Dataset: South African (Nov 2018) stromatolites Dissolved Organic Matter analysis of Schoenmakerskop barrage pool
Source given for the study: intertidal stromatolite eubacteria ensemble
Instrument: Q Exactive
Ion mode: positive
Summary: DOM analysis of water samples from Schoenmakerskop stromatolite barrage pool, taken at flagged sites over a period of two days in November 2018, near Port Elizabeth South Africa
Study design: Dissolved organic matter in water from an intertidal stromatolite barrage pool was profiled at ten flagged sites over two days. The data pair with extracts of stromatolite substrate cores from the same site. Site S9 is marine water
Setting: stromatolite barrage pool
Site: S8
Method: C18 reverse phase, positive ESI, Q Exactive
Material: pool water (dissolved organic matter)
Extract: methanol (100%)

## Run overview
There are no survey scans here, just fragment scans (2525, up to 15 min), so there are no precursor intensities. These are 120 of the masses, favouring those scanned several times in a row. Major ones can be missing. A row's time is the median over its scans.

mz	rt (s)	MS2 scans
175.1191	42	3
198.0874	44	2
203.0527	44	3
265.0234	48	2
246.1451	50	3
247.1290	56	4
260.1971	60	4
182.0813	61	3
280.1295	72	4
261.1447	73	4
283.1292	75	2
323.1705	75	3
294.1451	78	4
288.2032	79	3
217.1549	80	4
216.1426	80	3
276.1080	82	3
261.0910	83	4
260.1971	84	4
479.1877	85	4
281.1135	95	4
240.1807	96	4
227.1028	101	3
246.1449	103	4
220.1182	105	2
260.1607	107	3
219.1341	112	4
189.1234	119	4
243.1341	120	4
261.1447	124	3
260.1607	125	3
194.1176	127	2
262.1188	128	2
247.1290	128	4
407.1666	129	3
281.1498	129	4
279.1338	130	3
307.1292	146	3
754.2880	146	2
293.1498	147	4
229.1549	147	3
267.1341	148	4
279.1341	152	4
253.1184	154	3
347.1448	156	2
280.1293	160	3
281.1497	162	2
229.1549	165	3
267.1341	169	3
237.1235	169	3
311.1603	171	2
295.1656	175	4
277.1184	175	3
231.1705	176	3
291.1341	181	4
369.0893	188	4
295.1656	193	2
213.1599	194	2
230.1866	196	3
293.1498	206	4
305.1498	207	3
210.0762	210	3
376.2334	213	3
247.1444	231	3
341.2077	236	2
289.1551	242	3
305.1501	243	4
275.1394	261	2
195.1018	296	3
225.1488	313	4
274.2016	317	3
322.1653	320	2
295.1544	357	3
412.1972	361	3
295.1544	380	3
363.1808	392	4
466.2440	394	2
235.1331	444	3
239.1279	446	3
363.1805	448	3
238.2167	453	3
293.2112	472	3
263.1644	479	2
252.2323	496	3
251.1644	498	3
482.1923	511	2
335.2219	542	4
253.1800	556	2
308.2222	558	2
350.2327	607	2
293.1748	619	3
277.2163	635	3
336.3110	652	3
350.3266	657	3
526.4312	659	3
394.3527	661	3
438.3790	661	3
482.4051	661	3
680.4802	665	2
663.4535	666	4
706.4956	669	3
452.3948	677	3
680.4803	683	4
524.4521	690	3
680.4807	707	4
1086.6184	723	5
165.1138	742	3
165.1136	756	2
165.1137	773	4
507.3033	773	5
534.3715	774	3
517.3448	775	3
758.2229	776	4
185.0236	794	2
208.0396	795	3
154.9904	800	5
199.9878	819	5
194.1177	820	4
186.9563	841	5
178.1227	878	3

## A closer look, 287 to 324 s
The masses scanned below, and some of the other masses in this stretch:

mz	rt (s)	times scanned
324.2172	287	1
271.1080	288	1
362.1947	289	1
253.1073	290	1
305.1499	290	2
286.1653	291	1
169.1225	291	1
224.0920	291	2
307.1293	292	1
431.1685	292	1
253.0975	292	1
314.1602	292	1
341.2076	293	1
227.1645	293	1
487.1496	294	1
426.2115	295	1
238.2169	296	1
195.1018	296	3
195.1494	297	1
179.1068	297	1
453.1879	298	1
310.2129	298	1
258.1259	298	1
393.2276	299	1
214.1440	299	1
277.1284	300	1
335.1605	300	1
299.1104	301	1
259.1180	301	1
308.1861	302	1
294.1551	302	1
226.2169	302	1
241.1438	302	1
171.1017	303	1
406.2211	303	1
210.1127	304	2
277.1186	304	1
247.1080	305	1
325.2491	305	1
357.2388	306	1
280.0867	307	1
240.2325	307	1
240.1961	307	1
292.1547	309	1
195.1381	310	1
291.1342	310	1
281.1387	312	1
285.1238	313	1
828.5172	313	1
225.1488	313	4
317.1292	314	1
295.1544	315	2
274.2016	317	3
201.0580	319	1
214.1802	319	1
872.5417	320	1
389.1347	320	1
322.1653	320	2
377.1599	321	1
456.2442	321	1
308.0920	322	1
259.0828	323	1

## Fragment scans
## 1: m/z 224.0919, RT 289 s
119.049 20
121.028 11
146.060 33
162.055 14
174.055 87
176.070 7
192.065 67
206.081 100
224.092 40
C11H14NO4+; most likely C11H13NO4 as [M+H]+. No structure assigned. Estimated probability 0.95.
Candidates for C11H13NO4 [M+H]+, with the chance of each:
- 0.23 COC(=O)C1=CNC2OCC3(O)C=CC1C23
- 0.09 COC(=O)C(CO)N=Cc1ccc(O)cc1
- 0.05 COC(=O)C(CO)N=Cc1ccccc1O
- 0.63 not listed
Peak formulas, by exact mass:
- 119.049 C8H7O+ (C3H7NO3 lost)
- 121.028 C7H5O2+ (C4H9NO2 lost)
- 146.060 C9H8NO+ (C2H6O3 lost)
- 162.055 C9H8NO2+ (C2H6O2 lost)
- 174.055 C10H8NO2+
- 176.070 C10H10NO2+ (CH4O2 lost)
- 192.065 C10H10NO3+ (CH4O lost)
- 206.081 C11H12NO3+ (H2O lost)
- 224.092 C11H14NO4+ (precursor)

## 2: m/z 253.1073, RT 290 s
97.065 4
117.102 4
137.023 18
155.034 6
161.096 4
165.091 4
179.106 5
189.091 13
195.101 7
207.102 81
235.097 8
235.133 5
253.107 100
C13H17O5+; most likely C13H16O5 as [M+H]+. No structure assigned. Estimated probability 0.85.
Peak formulas, by exact mass:
- 97.065 C6H9O+ (C7H8O4 lost)
- 137.023 C7H5O3+ (C6H12O2 lost)
- 155.034 C7H7O4+ (C6H10O lost)
- 161.096 C11H13O+ (C2H4O4 lost)
- 165.091 C10H13O2+ (C3H4O3 lost)
- 179.106 C11H15O2+ (C2H2O3 lost)
- 189.091 C12H13O2+ (CH2O2 + H2O lost)
- 195.101 C11H15O3+ (C2H2O2 lost)
- 207.102 C12H15O3+ (CH2O2 lost)
- 235.097 C13H15O4+ (H2O lost)
- 253.107 C13H17O5+ (precursor)

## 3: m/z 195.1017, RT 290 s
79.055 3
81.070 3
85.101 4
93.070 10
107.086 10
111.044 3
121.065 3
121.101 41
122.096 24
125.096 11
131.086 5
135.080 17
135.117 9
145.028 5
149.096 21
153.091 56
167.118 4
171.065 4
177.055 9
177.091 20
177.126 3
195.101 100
Composition C11H15O3+; not identified further. Estimated probability 1.00.
Peak formulas, by exact mass:
- 79.055 C6H7+ (C5H8O3 lost)
- 81.070 C6H9+ (C5H6O3 lost)
- 93.070 C7H9+ (C4H6O3 lost)
- 107.086 C8H11+ (C3H4O3 lost)
- 111.044 C6H7O2+ (C5H8O lost)
- 121.065 C8H9O+ (C3H6O2 lost)
- 125.096 C8H13O+ (C3H2O2 lost)
- 131.086 C10H11+ (CH2O2 + H2O lost)
- 135.080 C9H11O+ (C2H4O2 lost)
- 149.096 C10H13O+ (CH2O2 lost)
- 153.091 C9H13O2+ (C2H2O lost)
- 177.091 C11H13O2+ (H2O lost)
- 195.101 C11H15O3+ (precursor)

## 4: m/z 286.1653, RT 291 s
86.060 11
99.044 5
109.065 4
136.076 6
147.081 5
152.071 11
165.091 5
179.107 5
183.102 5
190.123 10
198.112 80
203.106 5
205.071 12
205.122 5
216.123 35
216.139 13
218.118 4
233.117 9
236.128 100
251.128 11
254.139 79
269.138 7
Composition C14H24NO5+; not identified further. Estimated probability 1.00.
Peak formulas, by exact mass:
- 86.060 C4H8NO+
- 99.044 C5H7O2+ (C9H17NO3 lost)
- 109.065 C7H9O+ (C7H15NO4 lost)
- 136.076 C8H10NO+ (C6H14O4 lost)
- 147.081 C10H11O+
- 152.071 C8H10NO2+ (C6H14O3 lost)
- 165.091 C10H13O2+ (C4H11NO3 lost)
- 179.107 C11H15O2+ (C3H9NO3 lost)
- 183.102 C10H15O3+ (C4H9NO2 lost)
- 190.123 C12H16NO+
- 198.112 C10H16NO3+ (C4H8O2 lost)
- 203.106 C13H15O2+
- 205.122 C13H17O2+
- 216.123 C10H18NO4+ (C4H6O lost)
- 218.118 C13H16NO2+
- 233.117 C14H17O3+ (2 H2O + NH3 lost)
- 236.128 C13H18NO3+
- 251.128 C14H19O4+ (H2O + NH3 lost)
- 254.139 C13H20NO4+ (CH4O lost)
- 269.138 C14H21O5+ (NH3 lost)

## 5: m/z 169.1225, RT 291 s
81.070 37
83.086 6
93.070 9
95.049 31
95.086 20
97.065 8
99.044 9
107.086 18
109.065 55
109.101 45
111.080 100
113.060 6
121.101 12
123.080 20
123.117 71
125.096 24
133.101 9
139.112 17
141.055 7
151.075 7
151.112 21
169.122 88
Composition C10H17O2+; not identified further. Estimated probability 1.00.
Peak formulas, by exact mass:
- 81.070 C6H9+ (C4H8O2 lost)
- 83.086 C6H11+ (C4H6O2 lost)
- 93.070 C7H9+ (C3H8O2 lost)
- 95.049 C6H7O+ (C4H10O lost)
- 95.086 C7H11+ (C3H6O2 lost)
- 97.065 C6H9O+ (C4H8O lost)
- 99.044 C5H7O2+ (C5H10 lost)
- 107.086 C8H11+ (C2H6O2 lost)
- 109.065 C7H9O+ (C3H8O lost)
- 109.101 C8H13+ (C2H4O2 lost)
- 111.080 C7H11O+ (C3H6O lost)
- 113.060 C6H9O2+ (C4H8 lost)
- 123.080 C8H11O+ (C2H6O lost)
- 123.117 C9H15+ (CH2O2 lost)
- 125.096 C8H13O+ (C2H4O lost)
- 139.112 C9H15O+ (CH2O lost)
- 151.112 C10H15O+ (H2O lost)
- 169.122 C10H17O2+ (precursor)

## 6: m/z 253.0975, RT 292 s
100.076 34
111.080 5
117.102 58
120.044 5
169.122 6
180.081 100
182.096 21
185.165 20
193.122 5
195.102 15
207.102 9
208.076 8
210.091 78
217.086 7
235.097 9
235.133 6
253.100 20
Composition C15H13N2O2+; not identified further. Estimated probability 0.99.
Candidates for C15H12N2O2 [M+H]+, with the chance of each:
- 0.19 Oxcarbazepine, NC(=O)N1c2ccccc2CC(=O)c2ccccc21
- 0.14 Carbamazepine-10,11-epoxide, NC(=O)N1c2ccccc2C2OC2c2ccccc21
- 0.03 NC(=O)N1C2=CC3OC3C=C2C=Cc2ccccc21
- 0.64 not listed
Peak formulas, by exact mass:
- 120.044 C7H6NO+ (C8H7NO lost)
- 180.081 C13H10N+ (C2H3NO2 lost)
- 182.096 C13H12N+ (C2HNO2 lost)
- 208.076 C14H10NO+ (CH3NO lost)
- 210.091 C14H12NO+ (HNCO lost)
- 253.100 C15H13N2O2+ (precursor)

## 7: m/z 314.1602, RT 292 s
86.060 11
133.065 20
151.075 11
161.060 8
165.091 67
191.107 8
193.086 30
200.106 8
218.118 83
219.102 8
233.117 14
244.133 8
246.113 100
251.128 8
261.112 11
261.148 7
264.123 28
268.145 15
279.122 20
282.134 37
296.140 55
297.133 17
Composition C15H24NO6+; not identified further. Estimated probability 0.99.
Peak formulas, by exact mass:
- 86.060 C4H8NO+
- 133.065 C9H9O+ (C6H15NO5 lost)
- 151.075 C9H11O2+ (C6H13NO4 lost)
- 161.060 C10H9O2+
- 165.091 C10H13O2+ (C5H11NO4 lost)
- 191.107 C12H15O2+ (C3H9NO4 lost)
- 193.086 C11H13O3+ (C4H11NO3 lost)
- 200.106 C13H14NO+
- 218.118 C13H16NO2+
- 219.102 C13H15O3+
- 233.117 C14H17O3+
- 246.113 C14H16NO3+
- 251.128 C14H19O4+ (CH5NO2 lost)
- 261.112 C15H17O4+ (2 H2O + NH3 lost)
- 264.123 C14H18NO4+
- 279.122 C15H19O5+ (H2O + NH3 lost)
- 282.134 C14H20NO5+ (CH4O lost)
- 297.133 C15H21O6+ (NH3 lost)

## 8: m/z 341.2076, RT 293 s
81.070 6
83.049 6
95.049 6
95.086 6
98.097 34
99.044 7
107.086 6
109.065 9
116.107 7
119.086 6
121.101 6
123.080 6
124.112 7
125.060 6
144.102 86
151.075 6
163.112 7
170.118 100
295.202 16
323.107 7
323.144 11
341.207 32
Perindoprilat, CCCC(NC(C)C(=O)N1C(C(=O)O)CC2CCCCC21)C(=O)O or a close isomer (C17H28N2O5, [M+H]+). Estimated probability 0.92. Class: Carboxylic acids and derivatives.
Peak formulas, by exact mass:
- 81.070 C6H9+
- 83.049 C5H7O+
- 95.049 C6H7O+
- 95.086 C7H11+
- 98.097 C6H12N+
- 99.044 C5H7O2+
- 107.086 C8H11+
- 109.065 C7H9O+
- 116.107 C6H14NO+
- 119.086 C9H11+
- 123.080 C8H11O+
- 124.112 C8H14N+
- 125.060 C7H9O2+
- 144.102 C7H14NO2+ (C10H15NO3 lost)
- 151.075 C9H11O2+ (C8H18N2O3 lost)
- 163.112 C11H15O+ (C6H14N2O4 lost)
- 170.118 C9H16NO2+ (C8H13NO3 lost)
- 295.202 C16H27N2O3+ (CH2O2 lost)
- 341.207 C17H29N2O5+ (precursor)

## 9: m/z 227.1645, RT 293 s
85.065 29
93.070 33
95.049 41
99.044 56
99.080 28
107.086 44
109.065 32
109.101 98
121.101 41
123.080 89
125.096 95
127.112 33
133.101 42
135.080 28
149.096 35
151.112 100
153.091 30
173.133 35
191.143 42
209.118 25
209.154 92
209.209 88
C13H23O3+; most likely C13H22O3 as [M+H]+. No structure assigned. Estimated probability 0.87.
Candidates for C13H22O3 [M+H]+, with the chance of each:
- 0.19 6,6-dimethyl-2,5,10-undecanetrione, CC(=O)CCCC(C)(C)C(=O)CCC(C)=O
- 0.81 not listed
Peak formulas, by exact mass:
- 85.065 C5H9O+ (C8H14O2 lost)
- 93.070 C7H9+ (C6H14O3 lost)
- 95.049 C6H7O+ (C7H16O2 lost)
- 99.044 C5H7O2+ (C8H16O lost)
- 99.080 C6H11O+ (C7H12O2 lost)
- 107.086 C8H11+ (C5H12O3 lost)
- 109.065 C7H9O+ (C6H14O2 lost)
- 109.101 C8H13+ (C5H10O3 lost)
- 123.080 C8H11O+ (C5H12O2 lost)
- 125.096 C8H13O+ (C5H10O2 lost)
- 127.112 C8H15O+ (C5H8O2 lost)
- 149.096 C10H13O+
- 151.112 C10H15O+ (C3H8O2 lost)
- 153.091 C9H13O2+ (C4H10O lost)
- 173.133 C13H17+ (3 H2O lost)
- 191.143 C13H19O+ (2 H2O lost)
- 209.154 C13H21O2+ (H2O lost)

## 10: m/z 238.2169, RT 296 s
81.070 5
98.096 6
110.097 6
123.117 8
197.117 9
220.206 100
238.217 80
C15H28NO+; most likely C15H27NO as [M+H]+. No structure assigned. Estimated probability 0.82.
Peak formulas, by exact mass:
- 81.070 C6H9+ (C9H19NO lost)
- 98.096 C6H12N+ (C9H16O lost)
- 110.097 C7H12N+ (C8H16O lost)
- 123.117 C9H15+ (C6H13NO lost)
- 220.206 C15H26N+ (H2O lost)
- 238.217 C15H28NO+ (precursor)

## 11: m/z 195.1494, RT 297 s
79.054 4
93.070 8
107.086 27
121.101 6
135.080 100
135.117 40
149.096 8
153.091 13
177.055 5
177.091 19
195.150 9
Composition C11H19N2O+; not identified further. Estimated probability 1.00.
Peak formulas, by exact mass:
- 79.054 C6H7+ (C5H12N2O lost)
- 93.070 C7H9+ (C4H10N2O lost)
- 107.086 C8H11+ (C3H8N2O lost)
- 135.080 C9H11O+ (C2H8N2 lost)
- 135.117 C10H15+ (CH4N2O lost)
- 149.096 C10H13O+ (CH6N2 lost)
- 195.150 C11H19N2O+ (precursor)

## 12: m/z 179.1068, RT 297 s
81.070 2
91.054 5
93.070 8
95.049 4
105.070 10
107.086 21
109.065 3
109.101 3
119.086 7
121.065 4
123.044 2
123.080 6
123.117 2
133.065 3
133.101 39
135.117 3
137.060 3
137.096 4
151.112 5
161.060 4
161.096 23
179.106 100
Composition C11H15O2+; not identified further. Possibly formed in the source. Estimated probability 1.00.
Peak formulas, by exact mass:
- 81.070 C6H9+ (C5H6O2 lost)
- 91.054 C7H7+ (C4H8O2 lost)
- 93.070 C7H9+ (C4H6O2 lost)
- 95.049 C6H7O+ (C5H8O lost)
- 105.070 C8H9+ (C3H6O2 lost)
- 107.086 C8H11+ (C3H4O2 lost)
- 109.065 C7H9O+ (C4H6O lost)
- 109.101 C8H13+ (C3H2O2 lost)
- 119.086 C9H11+ (C2H4O2 lost)
- 121.065 C8H9O+ (C3H6O lost)
- 123.044 C7H7O2+ (C4H8 lost)
- 123.080 C8H11O+ (C3H4O lost)
- 123.117 C9H15+ (C2O2 lost)
- 133.065 C9H9O+ (C2H6O lost)
- 135.117 C10H15+ (CO2 lost)
- 137.060 C8H9O2+ (C3H6 lost)
- 137.096 C9H13O+ (C2H2O lost)
- 151.112 C10H15O+ (CO lost)
- 161.096 C11H13O+ (H2O lost)
- 179.106 C11H15O2+ (precursor)

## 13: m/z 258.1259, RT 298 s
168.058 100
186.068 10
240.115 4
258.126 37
C13H21ClNO2+; most likely C13H20ClNO2 as [M+H]+. No structure assigned. Estimated probability 0.93. Class: Benzene and substituted derivatives.
Candidates for C13H20ClNO2 [M+H]+, with the chance of each:
- 0.14 CC(NC(C)(C)CO)C(O)c1ccc(Cl)cc1
- 0.13 CC(NC(C)(C)CO)C(O)c1cccc(Cl)c1
- 0.73 not listed
Peak formulas, by exact mass:
- 168.058 C9H11ClN+ (C4H10O2 lost)
- 186.068 C9H13ClNO+ (C4H8O lost)
- 240.115 C13H19ClNO+ (H2O lost)
- 258.126 C13H21ClNO2+ (precursor)

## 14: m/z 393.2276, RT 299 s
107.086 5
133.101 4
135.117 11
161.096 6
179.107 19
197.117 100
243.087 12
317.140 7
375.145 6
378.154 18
Composition C22H33O6+; not identified further. Estimated probability 0.99.
Peak formulas, by exact mass:
- 107.086 C8H11+
- 135.117 C10H15+
- 161.096 C11H13O+
- 179.107 C11H15O2+
- 197.117 C11H17O3+ (C11H16O3 lost)
- 243.087 C11H15O6+ (C11H18 lost)

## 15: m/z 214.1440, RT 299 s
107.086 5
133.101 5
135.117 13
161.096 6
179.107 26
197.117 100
[M+NH4]+ of C11H16O3, probably Loliolide, CC1(C)CC(O)CC2(C)OC(=O)C=C12. Estimated probability 0.77.
Candidates for C11H16O3 [M+NH4]+, with the chance of each:
- 0.77 Loliolide, CC1(C)CC(O)CC2(C)OC(=O)C=C12
- 0.07 8-hydroxy-5,5-dimethyl-4-oxatricyclo[5.2.1.02,6]decan-3-one, CC1(C)OC(=O)C2C3CC(O)C(C3)C21
- 0.16 not listed
Peak formulas, by exact mass:
- 107.086 C8H11+ (C3H9NO3 lost)
- 135.117 C10H15+ (CH5NO3 lost)
- 161.096 C11H13O+ (2 H2O + NH3 lost)
- 179.107 C11H15O2+ (H2O + NH3 lost)
- 197.117 C11H17O3+ (NH3 lost)

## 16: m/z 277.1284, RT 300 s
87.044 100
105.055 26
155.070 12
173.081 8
Tentatively 3R-[3R-(3R-Hydroxybutyryloxy)-butyryloxy)buteric acid, CC(O)CC(=O)OC(C)CC(=O)OC(C)CC(=O)O (C12H20O7, [M+H]+). Estimated probability 0.54.
Candidates for C12H20O7 [M+H]+, with the chance of each:
- 0.54 3R-[3R-(3R-Hydroxybutyryloxy)-butyryloxy)buteric acid, CC(O)CC(=O)OC(C)CC(=O)OC(C)CC(=O)O
- 0.46 not listed
Peak formulas, by exact mass:
- 87.044 C4H7O2+ (C8H14O5 lost)
- 105.055 C4H9O3+ (C8H12O4 lost)
- 155.070 C8H11O3+ (C4H10O4 lost)
- 173.081 C8H13O4+ (C4H8O3 lost)

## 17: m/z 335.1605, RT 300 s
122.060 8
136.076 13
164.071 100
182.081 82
Composition C17H23N2O5+; not identified further. Estimated probability 0.97.
Candidates for C17H22N2O5 [M+H]+, with the chance of each:
- 0.34 CC(=O)c1c(C)[nH]c(C(=O)N2CC3COCCC3(C(=O)O)C2)c1C
- 0.66 not listed
Peak formulas, by exact mass:
- 122.060 C7H8NO+
- 136.076 C8H10NO+ (C9H13NO4 lost)
- 164.071 C9H10NO2+ (C8H13NO3 lost)
- 182.081 C9H12NO3+ (C8H11NO2 lost)

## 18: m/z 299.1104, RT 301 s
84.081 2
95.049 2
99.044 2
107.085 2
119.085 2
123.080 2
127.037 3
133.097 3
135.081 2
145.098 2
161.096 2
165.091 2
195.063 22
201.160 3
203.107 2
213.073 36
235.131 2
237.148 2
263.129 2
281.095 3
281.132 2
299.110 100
Elutes with scan 16, and the two masses fit one molecule, C12H20O7, as [M+H]+ there and [M+Na]+ here. So this ion is probably C12H20NaO7+.
Candidates for C12H20O7 [M+Na]+, with the chance of each:
- 0.49 3R-[3R-(3R-Hydroxybutyryloxy)-butyryloxy)buteric acid, CC(O)CC(=O)OC(C)CC(=O)OC(C)CC(=O)O
- 0.51 not listed
Peak formulas, by exact mass:
- 95.049 C6H7O+
- 99.044 C5H7O2+
- 107.085 C8H11+ (C4H9NaO7 lost)
- 119.085 C9H11+
- 123.080 C8H11O+ (C4H9NaO6 lost)
- 127.037 C4H8NaO3+ (C8H12O4 lost)
- 135.081 C9H11O+
- 161.096 C11H13O+
- 165.091 C10H13O2+
- 195.063 C8H12NaO4+ (C4H8O3 lost)
- 213.073 C8H14NaO5+ (C4H6O2 lost)
- 299.110 C12H20NaO7+ (precursor)

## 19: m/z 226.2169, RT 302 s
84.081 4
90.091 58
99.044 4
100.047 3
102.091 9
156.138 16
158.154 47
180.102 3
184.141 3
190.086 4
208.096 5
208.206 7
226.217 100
Composition C14H28NO+; not identified further. Estimated probability 0.99.
Peak formulas, by exact mass:
- 84.081 C5H10N+ (C9H18O lost)
- 90.091 C4H12NO+ (C10H16 lost)
- 102.091 C5H12NO+ (C9H16 lost)
- 156.138 C9H18NO+ (C5H10 lost)
- 158.154 C9H20NO+ (C5H8 lost)
- 208.206 C14H26N+ (H2O lost)
- 226.217 C14H28NO+ (precursor)

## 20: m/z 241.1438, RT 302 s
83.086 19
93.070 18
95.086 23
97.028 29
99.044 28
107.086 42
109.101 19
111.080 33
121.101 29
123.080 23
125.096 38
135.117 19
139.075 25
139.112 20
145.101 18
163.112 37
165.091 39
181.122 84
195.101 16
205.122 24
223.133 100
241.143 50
C13H21O4+; most likely C13H20O4 as [M+H]+. No structure assigned. Estimated probability 0.95.
Peak formulas, by exact mass:
- 83.086 C6H11+ (C7H10O4 lost)
- 93.070 C7H9+ (C6H12O4 lost)
- 95.086 C7H11+ (C6H10O4 lost)
- 97.028 C5H5O2+ (C8H16O2 lost)
- 99.044 C5H7O2+ (C8H14O2 lost)
- 107.086 C8H11+ (C5H10O4 lost)
- 109.101 C8H13+ (C5H8O4 lost)
- 111.080 C7H11O+ (C6H10O3 lost)
- 123.080 C8H11O+ (C5H10O3 lost)
- 125.096 C8H13O+ (C5H8O3 lost)
- 135.117 C10H15+ (C3H6O4 lost)
- 139.075 C8H11O2+ (C5H10O2 lost)
- 139.112 C9H15O+ (C4H6O3 lost)
- 145.101 C11H13+
- 163.112 C11H15O+ (C2H6O3 lost)
- 165.091 C10H13O2+ (C3H8O2 lost)
- 181.122 C11H17O2+ (C2H4O2 lost)
- 195.101 C11H15O3+ (C2H6O lost)
- 205.122 C13H17O2+ (2 H2O lost)
- 223.133 C13H19O3+ (H2O lost)
- 241.143 C13H21O4+ (precursor)

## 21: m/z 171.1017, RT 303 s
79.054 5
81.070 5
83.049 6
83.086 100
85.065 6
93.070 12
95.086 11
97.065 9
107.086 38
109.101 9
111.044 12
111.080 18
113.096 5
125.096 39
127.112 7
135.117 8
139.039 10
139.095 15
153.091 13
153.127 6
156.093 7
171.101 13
Composition C9H15O3+; not identified further. Estimated probability 1.00.
Peak formulas, by exact mass:
- 79.054 C6H7+ (C3H8O3 lost)
- 81.070 C6H9+ (C3H6O3 lost)
- 83.049 C5H7O+ (C4H8O2 lost)
- 83.086 C6H11+ (C3H4O3 lost)
- 85.065 C5H9O+ (C4H6O2 lost)
- 93.070 C7H9+ (C2H6O3 lost)
- 95.086 C7H11+ (C2H4O3 lost)
- 97.065 C6H9O+ (C3H6O2 lost)
- 107.086 C8H11+ (CH2O2 + H2O lost)
- 109.101 C8H13+ (CH2O3 lost)
- 111.044 C6H7O2+ (C3H8O lost)
- 111.080 C7H11O+ (C2H4O2 lost)
- 113.096 C7H13O+ (C2H2O2 lost)
- 125.096 C8H13O+ (CH2O2 lost)
- 127.112 C8H15O+ (CO2 lost)
- 153.091 C9H13O2+ (H2O lost)
- 171.101 C9H15O3+ (precursor)

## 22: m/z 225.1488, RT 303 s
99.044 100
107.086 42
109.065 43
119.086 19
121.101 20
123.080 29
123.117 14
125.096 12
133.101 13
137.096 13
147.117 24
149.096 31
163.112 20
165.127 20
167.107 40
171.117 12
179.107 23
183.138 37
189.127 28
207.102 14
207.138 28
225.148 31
C13H21O3+; most likely C13H20O3 as [M+H]+. No structure assigned. Estimated probability 0.81.
Peak formulas, by exact mass:
- 99.044 C5H7O2+ (C8H14O lost)
- 107.086 C8H11+ (C5H10O3 lost)
- 109.065 C7H9O+ (C6H12O2 lost)
- 119.086 C9H11+ (C4H10O3 lost)
- 123.080 C8H11O+ (C5H10O2 lost)
- 123.117 C9H15+ (C4H6O3 lost)
- 125.096 C8H13O+ (C5H8O2 lost)
- 137.096 C9H13O+ (C4H8O2 lost)
- 147.117 C11H15+ (C2H6O3 lost)
- 149.096 C10H13O+ (C3H8O2 lost)
- 163.112 C11H15O+ (C2H6O2 lost)
- 165.127 C11H17O+ (C2H4O2 lost)
- 167.107 C10H15O2+ (C3H6O lost)
- 171.117 C13H15+ (3 H2O lost)
- 179.107 C11H15O2+ (C2H6O lost)
- 183.138 C11H19O2+ (C2H2O lost)
- 189.127 C13H17O+ (2 H2O lost)
- 207.138 C13H19O2+ (H2O lost)
- 225.148 C13H21O3+ (precursor)

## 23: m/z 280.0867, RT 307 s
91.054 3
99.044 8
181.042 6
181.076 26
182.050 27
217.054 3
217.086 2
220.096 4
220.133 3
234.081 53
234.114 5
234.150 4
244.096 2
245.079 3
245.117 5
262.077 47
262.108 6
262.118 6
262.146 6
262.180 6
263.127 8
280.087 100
C11H14N5O2S+; most likely C11H13N5O2S as [M+H]+. No structure assigned. Estimated probability 0.91.
Candidates for C11H13N5O2S [M+H]+, with the chance of each:
- 0.22 CSc1nc(NCC=C(C)C(=O)O)c2[nH]cnc2n1 (in silico)
- 0.78 not listed
Peak formulas, by exact mass:
- 91.054 C7H7+ (C4H7N5O2S lost)
- 99.044 C5H7O2+ (C6H7N5S lost)
- 181.042 C6H7N5S+•
- 182.050 C6H8N5S+ (C5H6O2 lost)
- 217.054 C10H9N4S+ (CH5NO2 lost)
- 234.081 C10H12N5S+ (CH2O2 lost)
- 262.077 C11H12N5OS+ (H2O lost)
- 280.087 C11H14N5O2S+ (precursor)

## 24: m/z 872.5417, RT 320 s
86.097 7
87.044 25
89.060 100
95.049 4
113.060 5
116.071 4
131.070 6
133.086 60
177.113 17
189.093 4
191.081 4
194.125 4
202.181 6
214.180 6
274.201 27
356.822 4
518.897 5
Composition C38H82NO20+; not identified further. Estimated probability 0.92. Class: Organooxygen compounds.
Peak formulas, by exact mass:
- 87.044 C4H7O2+
- 89.060 C4H9O2+
- 95.049 C6H7O+
- 113.060 C6H9O2+
- 131.070 C6H11O3+
- 177.113 C8H17O4+
- 214.180 C12H24NO2+
- 274.201 C14H28NO4+

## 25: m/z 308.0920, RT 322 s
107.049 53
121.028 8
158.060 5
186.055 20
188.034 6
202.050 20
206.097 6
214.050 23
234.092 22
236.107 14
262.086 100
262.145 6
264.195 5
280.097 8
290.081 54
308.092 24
C18H14NO4+; most likely C18H13NO4 as [M+H]+. No structure assigned. Estimated probability 0.76.
Peak formulas, by exact mass:
- 107.049 C7H7O+
- 121.028 C7H5O2+ (C11H9NO2 lost)
- 158.060 C10H8NO+ (C8H6O3 lost)
- 186.055 C11H8NO2+ (C7H6O2 lost)
- 188.034 C10H6NO3+ (C8H8O lost)
- 202.050 C11H8NO3+ (C7H6O lost)
- 206.097 C15H12N+ (C3H2O4 lost)
- 214.050 C12H8NO3+ (C6H6O lost)
- 234.092 C16H12NO+ (C2H2O3 lost)
- 236.107 C16H14NO+ (C2O3 lost)
- 262.086 C17H12NO2+ (CH2O2 lost)
- 280.097 C17H14NO3+ (CO lost)
- 290.081 C18H12NO3+ (H2O lost)
- 308.092 C18H14NO4+ (precursor)

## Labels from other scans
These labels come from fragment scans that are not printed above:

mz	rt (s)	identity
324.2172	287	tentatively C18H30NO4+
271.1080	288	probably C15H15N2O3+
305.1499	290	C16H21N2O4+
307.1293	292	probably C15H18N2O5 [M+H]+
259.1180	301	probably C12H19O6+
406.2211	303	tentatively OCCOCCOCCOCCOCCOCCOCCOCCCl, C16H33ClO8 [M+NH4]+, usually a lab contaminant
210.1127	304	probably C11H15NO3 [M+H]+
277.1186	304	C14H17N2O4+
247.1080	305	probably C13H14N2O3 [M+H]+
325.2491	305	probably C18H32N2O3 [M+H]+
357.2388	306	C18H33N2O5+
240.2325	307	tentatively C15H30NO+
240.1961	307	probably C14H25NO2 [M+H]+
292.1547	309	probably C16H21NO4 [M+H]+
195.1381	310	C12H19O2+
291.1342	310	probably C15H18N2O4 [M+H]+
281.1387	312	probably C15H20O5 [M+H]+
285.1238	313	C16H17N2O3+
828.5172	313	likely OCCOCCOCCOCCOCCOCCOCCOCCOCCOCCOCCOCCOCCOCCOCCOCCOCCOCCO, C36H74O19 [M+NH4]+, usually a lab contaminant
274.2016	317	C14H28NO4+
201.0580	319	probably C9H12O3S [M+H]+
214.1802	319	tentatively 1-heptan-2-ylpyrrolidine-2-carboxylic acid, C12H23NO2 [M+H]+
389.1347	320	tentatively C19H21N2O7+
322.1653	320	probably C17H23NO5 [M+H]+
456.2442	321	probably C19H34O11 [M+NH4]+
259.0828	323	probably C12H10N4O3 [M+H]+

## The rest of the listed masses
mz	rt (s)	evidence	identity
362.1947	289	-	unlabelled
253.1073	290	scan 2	probably C13H16O5 [M+H]+
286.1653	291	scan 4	C14H24NO5+
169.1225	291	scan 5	C10H17O2+
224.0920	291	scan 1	probably C11H13NO4 [M+H]+
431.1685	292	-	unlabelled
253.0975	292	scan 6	C15H13N2O2+
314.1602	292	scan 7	C15H24NO6+
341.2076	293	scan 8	Perindoprilat or an isomer, C17H28N2O5 [M+H]+
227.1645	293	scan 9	probably C13H22O3 [M+H]+
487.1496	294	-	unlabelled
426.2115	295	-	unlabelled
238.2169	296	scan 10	probably C15H27NO [M+H]+
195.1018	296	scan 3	C11H15O3+
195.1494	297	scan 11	C11H19N2O+
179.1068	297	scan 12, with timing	probably [M+H-H2O]+ of the molecule that gives 214.1440 (likely Loliolide)
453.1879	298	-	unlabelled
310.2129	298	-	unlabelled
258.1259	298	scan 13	probably C13H20ClNO2 [M+H]+
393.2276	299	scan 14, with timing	probably [2M+H]+ of the molecule that gives 214.1440 (likely Loliolide)
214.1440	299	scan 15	likely Loliolide, C11H16O3 [M+NH4]+
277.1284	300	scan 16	tentatively 3R-[3R-(3R-Hydroxybutyryloxy)-butyryloxy)buteric acid, C12H20O7 [M+H]+
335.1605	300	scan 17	C17H23N2O5+
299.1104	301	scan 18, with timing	probably [M+Na]+ of the molecule that gives 277.1284 (C12H20O7)
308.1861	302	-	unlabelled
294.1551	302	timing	probably [M+NH4]+ of the molecule that gives 277.1284 (C12H20O7)
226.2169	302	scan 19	C14H28NO+
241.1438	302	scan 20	probably C13H20O4 [M+H]+
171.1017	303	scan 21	C9H15O3+
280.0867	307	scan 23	probably C11H13N5O2S [M+H]+
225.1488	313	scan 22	probably C13H20O3 [M+H]+
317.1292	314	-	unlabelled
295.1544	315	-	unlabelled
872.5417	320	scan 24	C38H82NO20+
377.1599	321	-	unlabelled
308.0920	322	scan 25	probably C18H13NO4 [M+H]+

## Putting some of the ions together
- At 299 s, 3 masses probably come from one molecule, likely Loliolide (C11H16O3): 214.1440 [M+NH4]+, 179.1068 [M+H-H2O]+ and 393.2276 [2M+H]+.
- At 300 s, 3 masses probably come from one molecule, tentatively 3R-[3R-(3R-Hydroxybutyryloxy)-butyryloxy)buteric acid (C12H20O7): 277.1284 [M+H]+, 299.1104 [M+Na]+ and 294.1551 [M+NH4]+.